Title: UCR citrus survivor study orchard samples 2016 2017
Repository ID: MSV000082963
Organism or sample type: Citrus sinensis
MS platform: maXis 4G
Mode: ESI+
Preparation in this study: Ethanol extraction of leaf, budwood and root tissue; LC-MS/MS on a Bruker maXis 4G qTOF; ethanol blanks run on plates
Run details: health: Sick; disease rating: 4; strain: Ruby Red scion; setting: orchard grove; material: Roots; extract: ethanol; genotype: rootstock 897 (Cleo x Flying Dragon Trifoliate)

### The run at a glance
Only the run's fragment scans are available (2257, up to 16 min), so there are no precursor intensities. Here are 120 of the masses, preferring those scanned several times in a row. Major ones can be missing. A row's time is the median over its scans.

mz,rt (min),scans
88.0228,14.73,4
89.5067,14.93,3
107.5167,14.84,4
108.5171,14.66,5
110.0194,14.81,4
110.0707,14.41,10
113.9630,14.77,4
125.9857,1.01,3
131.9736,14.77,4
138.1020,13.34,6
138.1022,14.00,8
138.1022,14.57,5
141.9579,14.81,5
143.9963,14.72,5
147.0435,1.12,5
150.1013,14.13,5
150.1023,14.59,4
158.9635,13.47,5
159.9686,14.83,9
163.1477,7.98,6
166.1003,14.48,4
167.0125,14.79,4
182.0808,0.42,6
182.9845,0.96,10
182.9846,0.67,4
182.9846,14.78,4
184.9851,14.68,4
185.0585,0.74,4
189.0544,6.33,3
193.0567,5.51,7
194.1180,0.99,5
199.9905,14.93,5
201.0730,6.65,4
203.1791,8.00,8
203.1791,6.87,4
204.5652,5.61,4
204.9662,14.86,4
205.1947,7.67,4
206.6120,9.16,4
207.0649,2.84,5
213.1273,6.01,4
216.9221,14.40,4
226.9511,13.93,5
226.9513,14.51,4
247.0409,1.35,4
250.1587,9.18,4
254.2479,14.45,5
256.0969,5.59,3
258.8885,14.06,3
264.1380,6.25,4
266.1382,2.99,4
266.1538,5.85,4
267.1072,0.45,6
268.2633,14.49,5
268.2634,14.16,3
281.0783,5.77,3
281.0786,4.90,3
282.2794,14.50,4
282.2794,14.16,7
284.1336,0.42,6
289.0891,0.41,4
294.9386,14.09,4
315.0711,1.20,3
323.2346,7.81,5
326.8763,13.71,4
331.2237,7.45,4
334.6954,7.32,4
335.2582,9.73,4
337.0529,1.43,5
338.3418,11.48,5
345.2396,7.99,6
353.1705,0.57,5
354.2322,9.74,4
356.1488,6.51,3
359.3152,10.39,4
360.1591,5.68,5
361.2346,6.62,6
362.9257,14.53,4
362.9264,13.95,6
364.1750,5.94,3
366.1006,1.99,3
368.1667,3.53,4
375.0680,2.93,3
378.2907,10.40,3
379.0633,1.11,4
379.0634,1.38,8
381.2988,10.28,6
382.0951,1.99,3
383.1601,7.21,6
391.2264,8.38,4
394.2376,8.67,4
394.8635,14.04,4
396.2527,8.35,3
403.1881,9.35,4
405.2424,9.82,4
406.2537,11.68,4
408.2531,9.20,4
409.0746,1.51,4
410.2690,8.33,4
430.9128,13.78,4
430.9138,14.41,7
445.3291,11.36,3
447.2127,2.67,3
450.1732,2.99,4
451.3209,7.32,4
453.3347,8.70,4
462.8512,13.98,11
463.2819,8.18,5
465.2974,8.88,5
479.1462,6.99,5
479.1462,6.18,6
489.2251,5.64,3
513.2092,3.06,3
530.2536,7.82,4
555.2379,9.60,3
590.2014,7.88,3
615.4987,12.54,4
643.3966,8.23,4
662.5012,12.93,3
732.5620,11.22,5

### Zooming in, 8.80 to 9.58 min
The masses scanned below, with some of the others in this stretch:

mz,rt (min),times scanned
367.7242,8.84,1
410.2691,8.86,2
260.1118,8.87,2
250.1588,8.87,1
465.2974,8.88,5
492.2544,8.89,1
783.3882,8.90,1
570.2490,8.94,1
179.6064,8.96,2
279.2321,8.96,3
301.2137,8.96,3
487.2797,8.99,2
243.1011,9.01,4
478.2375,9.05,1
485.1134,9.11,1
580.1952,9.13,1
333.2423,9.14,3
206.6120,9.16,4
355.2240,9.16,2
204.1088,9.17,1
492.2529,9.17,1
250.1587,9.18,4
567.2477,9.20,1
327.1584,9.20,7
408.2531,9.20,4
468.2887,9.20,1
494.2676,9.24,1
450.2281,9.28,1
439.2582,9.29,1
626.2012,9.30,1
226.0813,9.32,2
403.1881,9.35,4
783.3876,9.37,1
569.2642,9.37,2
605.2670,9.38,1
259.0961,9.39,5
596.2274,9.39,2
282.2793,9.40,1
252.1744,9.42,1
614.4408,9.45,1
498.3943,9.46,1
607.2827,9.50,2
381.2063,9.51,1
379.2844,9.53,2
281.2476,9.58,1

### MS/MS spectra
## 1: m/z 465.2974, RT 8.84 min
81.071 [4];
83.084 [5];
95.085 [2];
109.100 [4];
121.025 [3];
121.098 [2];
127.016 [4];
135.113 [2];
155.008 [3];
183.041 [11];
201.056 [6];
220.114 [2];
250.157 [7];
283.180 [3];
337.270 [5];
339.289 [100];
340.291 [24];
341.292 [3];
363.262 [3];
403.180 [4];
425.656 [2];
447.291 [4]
C23H46O7P+; most likely C23H45O7P as [M+H]+. No structure assigned. (p = 0.96). Likely class: Glycerophospholipids.
Chance of each structure for C23H45O7P [M+H]+:
  CCCCCCCCC=CCCCCCCCC(=O)OCC(O)COP(=O)(O)OCC 0.48
  CCCCCCCCC=CCCCCCCCC(=O)OCC(O)COP(=O)(OC)OC 0.19
  something else 0.33
Peaks:
  339.289 C21H39O3+ loss of C2H7O4P
  337.270 C21H37O3+
  183.041 C5H12O5P+
  83.084 C6H11+

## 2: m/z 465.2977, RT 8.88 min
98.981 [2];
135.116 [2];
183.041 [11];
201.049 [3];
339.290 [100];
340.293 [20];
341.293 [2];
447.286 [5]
C23H46O7P+; most likely C23H45O7P as [M+H]+. No structure assigned. (p = 0.98). Likely class: Glycerophospholipids.
Chance of each structure for C23H45O7P [M+H]+:
  CCCCCCCCC=CCCCCCCCC(=O)OCC(O)COP(=O)(O)OCC 0.48
  CCCCCCCCC=CCCCCCCCC(=O)OCC(O)COP(=O)(OC)OC 0.19
  something else 0.33
Peaks:
  447.286 C23H44O6P+ loss of H2O
  339.290 C21H39O3+ loss of C2H7O4P
  183.041 C5H12O5P+

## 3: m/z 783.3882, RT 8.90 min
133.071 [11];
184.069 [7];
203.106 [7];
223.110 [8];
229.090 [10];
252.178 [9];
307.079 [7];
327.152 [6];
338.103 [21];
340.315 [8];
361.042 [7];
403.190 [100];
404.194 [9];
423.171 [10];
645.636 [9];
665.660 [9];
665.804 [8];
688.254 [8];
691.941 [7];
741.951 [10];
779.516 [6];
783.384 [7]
Tentatively Clausarin, C=CC(C)(C)c1cc2c(O)c3c(c(C(C)(C)C=C)c2oc1=O)OC(C)(C)C=C3 or a related isomer (C24H28O4, [2M+Na]+). Another ion of the same compound would help confirm this. (p = 0.57).
Peaks:
  783.384 C48H56NaO8+ (precursor)
  229.090 C7H17O8+
  203.106 C13H15O2+

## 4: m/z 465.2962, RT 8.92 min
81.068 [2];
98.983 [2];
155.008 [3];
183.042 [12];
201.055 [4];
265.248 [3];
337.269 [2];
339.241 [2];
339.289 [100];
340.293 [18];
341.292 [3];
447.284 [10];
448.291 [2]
C23H46O7P+; most likely C23H45O7P as [M+H]+. No structure assigned. (p = 0.98). Likely class: Glycerophospholipids.
Chance of each structure for C23H45O7P [M+H]+:
  CCCCCCCCC=CCCCCCCCC(=O)OCC(O)COP(=O)(O)OCC 0.48
  CCCCCCCCC=CCCCCCCCC(=O)OCC(O)COP(=O)(OC)OC 0.19
  something else 0.33
Peaks:
  447.284 C23H44O6P+ loss of H2O
  339.289 C21H39O3+ loss of C2H7O4P

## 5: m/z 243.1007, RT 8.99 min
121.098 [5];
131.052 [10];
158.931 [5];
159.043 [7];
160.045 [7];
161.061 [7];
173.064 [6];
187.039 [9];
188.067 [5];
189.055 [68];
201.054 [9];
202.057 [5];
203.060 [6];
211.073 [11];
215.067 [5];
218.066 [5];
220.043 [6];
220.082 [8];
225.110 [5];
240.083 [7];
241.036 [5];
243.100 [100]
Ion formula C15H15O3+; adduct and structure open. (p = 0.99). Likely class: Coumarins and derivatives.
Chance of each structure for C15H16O4 [M+H-H2O]+:
  Auraptenol, C=C(C)C(O)Cc1c(OC)ccc2ccc(=O)oc12 0.14
  something else 0.86
Peaks:
  243.100 C15H15O3+ (precursor)
  211.073 C14H11O2+ loss of CH4O
  201.054 C12H9O3+ loss of C3H6
  189.055 C11H9O3+ loss of C4H6
  187.039 C11H7O3+ loss of C4H8
  159.043 C10H7O2+ loss of C5H8O

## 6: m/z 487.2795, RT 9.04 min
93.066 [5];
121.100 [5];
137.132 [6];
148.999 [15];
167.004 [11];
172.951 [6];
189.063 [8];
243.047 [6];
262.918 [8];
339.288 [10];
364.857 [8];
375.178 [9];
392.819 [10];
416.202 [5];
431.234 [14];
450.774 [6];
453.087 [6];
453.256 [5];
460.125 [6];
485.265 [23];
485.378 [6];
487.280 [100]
By mass alone: 137.132 C10H17+.

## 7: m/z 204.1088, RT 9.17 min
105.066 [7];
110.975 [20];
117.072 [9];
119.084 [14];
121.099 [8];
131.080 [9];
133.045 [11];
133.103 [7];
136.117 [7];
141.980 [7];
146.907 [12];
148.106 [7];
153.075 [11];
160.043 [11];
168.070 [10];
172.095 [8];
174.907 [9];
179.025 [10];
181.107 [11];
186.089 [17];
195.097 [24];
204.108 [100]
By mass alone: 148.106 C5H14N3O2+, 131.080 C5H11N2O2+.

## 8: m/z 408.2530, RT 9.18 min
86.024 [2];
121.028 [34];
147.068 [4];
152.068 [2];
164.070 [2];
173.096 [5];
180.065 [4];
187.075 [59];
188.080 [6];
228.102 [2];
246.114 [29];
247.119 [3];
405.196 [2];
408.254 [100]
Best ion formula, uncertain: C26H34NO3+. A better scan would help confirm this. (p = 0.80).
Peaks:
  408.254 C26H34NO3+ (precursor)
  187.075 C12H11O2+
  180.065 C9H10NO3+
  173.096 C12H13O+
  121.028 C7H5O2+
  86.024 C3H4NO2+

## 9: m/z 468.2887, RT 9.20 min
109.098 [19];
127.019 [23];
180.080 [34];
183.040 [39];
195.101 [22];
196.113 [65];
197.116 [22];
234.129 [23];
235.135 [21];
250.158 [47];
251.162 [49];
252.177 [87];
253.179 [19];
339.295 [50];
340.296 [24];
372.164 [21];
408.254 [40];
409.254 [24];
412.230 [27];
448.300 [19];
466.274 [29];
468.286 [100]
Ranked ion formulas (unconfirmed): C24H42N3O4S+, score 0.14.

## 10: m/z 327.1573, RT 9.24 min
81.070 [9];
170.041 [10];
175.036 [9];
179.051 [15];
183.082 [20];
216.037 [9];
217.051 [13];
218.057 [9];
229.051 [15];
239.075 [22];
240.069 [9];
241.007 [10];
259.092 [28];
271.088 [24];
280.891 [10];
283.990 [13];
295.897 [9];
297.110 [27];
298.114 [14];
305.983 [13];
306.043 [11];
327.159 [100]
Ion formula C20H23O4+; adduct and structure open. A better scan would help confirm this. Much of the strong signal is not assigned to this ion.

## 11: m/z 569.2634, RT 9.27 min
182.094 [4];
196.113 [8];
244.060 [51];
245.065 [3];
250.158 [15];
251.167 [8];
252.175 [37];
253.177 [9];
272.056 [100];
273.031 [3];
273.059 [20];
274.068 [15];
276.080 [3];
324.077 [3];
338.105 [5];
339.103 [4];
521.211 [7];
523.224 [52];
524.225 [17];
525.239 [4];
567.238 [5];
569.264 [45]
Best ion formula, uncertain: C34H37N2O6+. (p = 0.58).
Peaks:
  569.264 C34H37N2O6+ (precursor)
  523.224 C32H31N2O5+ loss of C2H6O
  274.068 C14H12NO5+
  272.056 C14H10NO5+
  252.175 C18H22N+
  250.158 C18H20N+
  244.060 C13H10NO4+

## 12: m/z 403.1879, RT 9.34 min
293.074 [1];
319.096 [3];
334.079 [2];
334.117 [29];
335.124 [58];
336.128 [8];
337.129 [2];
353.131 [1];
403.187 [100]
C24H28NaO4+; most likely C24H28O4 as [M+Na]+. No structure assigned. (p = 0.98).
Chance of each structure for C24H28O4 [M+Na]+:
  Ponfolin, C=CC(C)(C)Oc1c2c(c(C(C)(C)C=C)c3oc(=O)ccc13)OC(C)(C)C=C2 0.26
  Clausarin, C=CC(C)(C)c1cc2c(O)c3c(c(C(C)(C)C=C)c2oc1=O)OC(C)(C)C=C3 0.04
  something else 0.70
Peaks:
  403.187 C24H28NaO4+ (precursor)
  335.124 C19H20NaO4+ loss of C5H8

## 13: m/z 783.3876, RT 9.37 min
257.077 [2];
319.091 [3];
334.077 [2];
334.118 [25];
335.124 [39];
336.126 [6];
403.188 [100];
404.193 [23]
Comes out with scan 12, and together they fit one molecule, C24H28O4, as [M+Na]+ there and [2M+Na]+ here. So this ion is probably C48H56NaO8+.

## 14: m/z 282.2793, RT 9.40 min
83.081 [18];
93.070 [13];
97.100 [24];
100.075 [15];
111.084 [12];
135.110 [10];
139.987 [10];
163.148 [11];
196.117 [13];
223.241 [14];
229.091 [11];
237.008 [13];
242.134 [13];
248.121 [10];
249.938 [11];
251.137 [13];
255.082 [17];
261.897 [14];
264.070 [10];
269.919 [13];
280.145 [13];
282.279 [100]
Best ion formula, uncertain: C18H36NO+. Much of the strong signal is not assigned to this ion.

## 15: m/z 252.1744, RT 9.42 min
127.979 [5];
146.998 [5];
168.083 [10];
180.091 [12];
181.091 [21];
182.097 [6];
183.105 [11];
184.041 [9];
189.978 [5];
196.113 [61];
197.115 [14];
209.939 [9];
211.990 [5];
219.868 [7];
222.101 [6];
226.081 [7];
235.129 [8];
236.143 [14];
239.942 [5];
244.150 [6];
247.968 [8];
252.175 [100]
Best ion formula, uncertain: C18H22N+.

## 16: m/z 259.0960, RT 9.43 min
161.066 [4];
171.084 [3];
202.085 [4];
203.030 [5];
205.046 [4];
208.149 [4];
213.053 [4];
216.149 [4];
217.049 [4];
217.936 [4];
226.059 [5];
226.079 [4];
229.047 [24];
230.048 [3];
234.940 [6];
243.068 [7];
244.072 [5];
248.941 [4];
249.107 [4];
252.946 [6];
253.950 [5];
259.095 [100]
Ion formula C15H15O4+; adduct and structure open.

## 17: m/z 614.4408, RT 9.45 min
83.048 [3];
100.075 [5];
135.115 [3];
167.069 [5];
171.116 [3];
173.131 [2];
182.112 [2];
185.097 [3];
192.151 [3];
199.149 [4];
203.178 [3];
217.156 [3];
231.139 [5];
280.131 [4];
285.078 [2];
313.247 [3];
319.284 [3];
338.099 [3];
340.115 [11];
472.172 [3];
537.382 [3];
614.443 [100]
By mass alone: 171.116 C13H15+.

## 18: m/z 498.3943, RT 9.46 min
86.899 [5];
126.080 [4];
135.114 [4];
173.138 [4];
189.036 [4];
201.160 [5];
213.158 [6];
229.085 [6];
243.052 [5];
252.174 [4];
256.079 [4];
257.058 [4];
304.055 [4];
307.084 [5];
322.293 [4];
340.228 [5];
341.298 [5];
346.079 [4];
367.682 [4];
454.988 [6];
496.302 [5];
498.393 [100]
Best ion formula, uncertain: C32H52NO3+. A better scan would help confirm this.

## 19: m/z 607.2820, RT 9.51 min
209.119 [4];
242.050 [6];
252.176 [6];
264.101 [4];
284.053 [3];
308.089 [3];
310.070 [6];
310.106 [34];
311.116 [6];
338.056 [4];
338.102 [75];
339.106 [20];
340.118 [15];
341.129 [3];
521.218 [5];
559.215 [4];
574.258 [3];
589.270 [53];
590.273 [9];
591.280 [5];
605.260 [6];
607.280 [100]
Best ion formula, uncertain: C37H39N2O6+. (p = 0.74).
Peaks:
  607.280 C37H39N2O6+ (precursor)
  589.270 C37H37N2O5+ loss of H2O
  340.118 C19H18NO5+
  338.102 C19H16NO5+
  311.116 C21H15N2O+
  310.106 C18H16NO4+
  310.070 C17H12NO5+
  308.089 C18H14NO4+
  284.053 C15H10NO5+
  264.101 C17H14NO2+
  252.176 C18H22N+

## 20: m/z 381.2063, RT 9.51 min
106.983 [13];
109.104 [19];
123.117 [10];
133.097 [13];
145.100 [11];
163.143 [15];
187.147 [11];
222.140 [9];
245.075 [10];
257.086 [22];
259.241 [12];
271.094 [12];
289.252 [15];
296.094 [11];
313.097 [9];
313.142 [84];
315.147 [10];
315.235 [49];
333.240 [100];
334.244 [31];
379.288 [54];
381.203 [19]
Best ion formula, uncertain: C24H29O4+. A better scan would help confirm this. Much of the strong signal is not assigned to this ion.

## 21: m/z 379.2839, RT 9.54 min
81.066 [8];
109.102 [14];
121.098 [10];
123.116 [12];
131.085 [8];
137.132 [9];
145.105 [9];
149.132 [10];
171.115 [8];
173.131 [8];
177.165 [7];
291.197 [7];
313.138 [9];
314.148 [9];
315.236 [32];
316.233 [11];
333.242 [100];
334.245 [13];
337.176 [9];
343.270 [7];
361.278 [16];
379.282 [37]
Best ion formula, uncertain: C23H39O4+. (p = 0.85).
Chance of each structure:
  CCCCCC(C)(O)C=CC1C(O)CC(=O)C1CCCCCCC(=O)OCC as [M+H-H2O]+ (in silico) 0.05
  Meteneprost, C=C1CC(O)C(C=CC(O)C(C)(C)CCCC)C1CC=CCCCC(=O)O as [M+H]+ 0.05
  something else 0.90
Peaks:
  379.282 C23H39O4+ (precursor)
  333.242 C21H33O3+ loss of C2H6O
  291.197 C18H27O3+ loss of C5H12O
  173.131 C13H17+
  149.132 C11H17+
  137.132 C10H17+
  131.085 C10H11+
  123.116 C9H15+
  109.102 C8H13+

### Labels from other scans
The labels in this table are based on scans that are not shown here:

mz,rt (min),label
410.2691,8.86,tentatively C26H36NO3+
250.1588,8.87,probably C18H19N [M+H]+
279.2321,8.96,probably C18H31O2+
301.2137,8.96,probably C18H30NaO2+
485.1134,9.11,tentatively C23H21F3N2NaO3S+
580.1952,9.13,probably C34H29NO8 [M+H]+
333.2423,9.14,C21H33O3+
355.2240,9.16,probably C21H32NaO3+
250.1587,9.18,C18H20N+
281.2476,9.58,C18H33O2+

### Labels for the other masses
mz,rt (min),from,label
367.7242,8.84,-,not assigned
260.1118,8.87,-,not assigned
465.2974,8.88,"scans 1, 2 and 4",probably C23H45O7P [M+H]+
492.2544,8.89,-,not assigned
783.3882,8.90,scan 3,"tentatively Clausarin or an isomer, C24H28O4 [2M+Na]+"
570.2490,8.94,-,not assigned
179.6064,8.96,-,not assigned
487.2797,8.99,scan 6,not assigned
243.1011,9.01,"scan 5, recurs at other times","C15H15O3+ (perhaps background, or a peak's tail)"
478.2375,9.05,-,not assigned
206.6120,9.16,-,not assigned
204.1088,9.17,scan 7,not assigned
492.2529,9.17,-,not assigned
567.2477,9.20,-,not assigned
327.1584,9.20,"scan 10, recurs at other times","probably C20H23O4+ (the spectrum may be mixed) (perhaps background, or a peak's tail)"
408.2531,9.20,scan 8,tentatively C26H34NO3+
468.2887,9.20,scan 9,not assigned
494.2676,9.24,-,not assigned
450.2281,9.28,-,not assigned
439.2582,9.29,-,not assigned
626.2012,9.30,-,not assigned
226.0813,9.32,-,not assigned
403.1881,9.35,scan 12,probably C24H28O4 [M+Na]+
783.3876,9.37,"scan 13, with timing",probably [2M+Na]+ of the molecule that gives 403.1881 (C24H28O4)
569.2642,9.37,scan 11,tentatively C34H37N2O6+
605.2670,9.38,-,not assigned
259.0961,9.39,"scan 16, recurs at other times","probably C15H15O4+ (perhaps background, or a peak's tail)"
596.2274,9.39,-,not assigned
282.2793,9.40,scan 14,tentatively C18H36NO+ (the spectrum may be mixed)
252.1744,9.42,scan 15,tentatively C18H22N+
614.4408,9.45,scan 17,not assigned
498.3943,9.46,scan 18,tentatively C32H52NO3+
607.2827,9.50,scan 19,tentatively C37H39N2O6+
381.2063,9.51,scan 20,tentatively C24H29O4+ (the spectrum may be mixed)
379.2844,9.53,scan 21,tentatively C23H39O4+

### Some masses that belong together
- At 9.35 min, 2 masses probably come from one molecule, C24H28O4: 403.1881 [M+Na]+ and 783.3876 [2M+Na]+.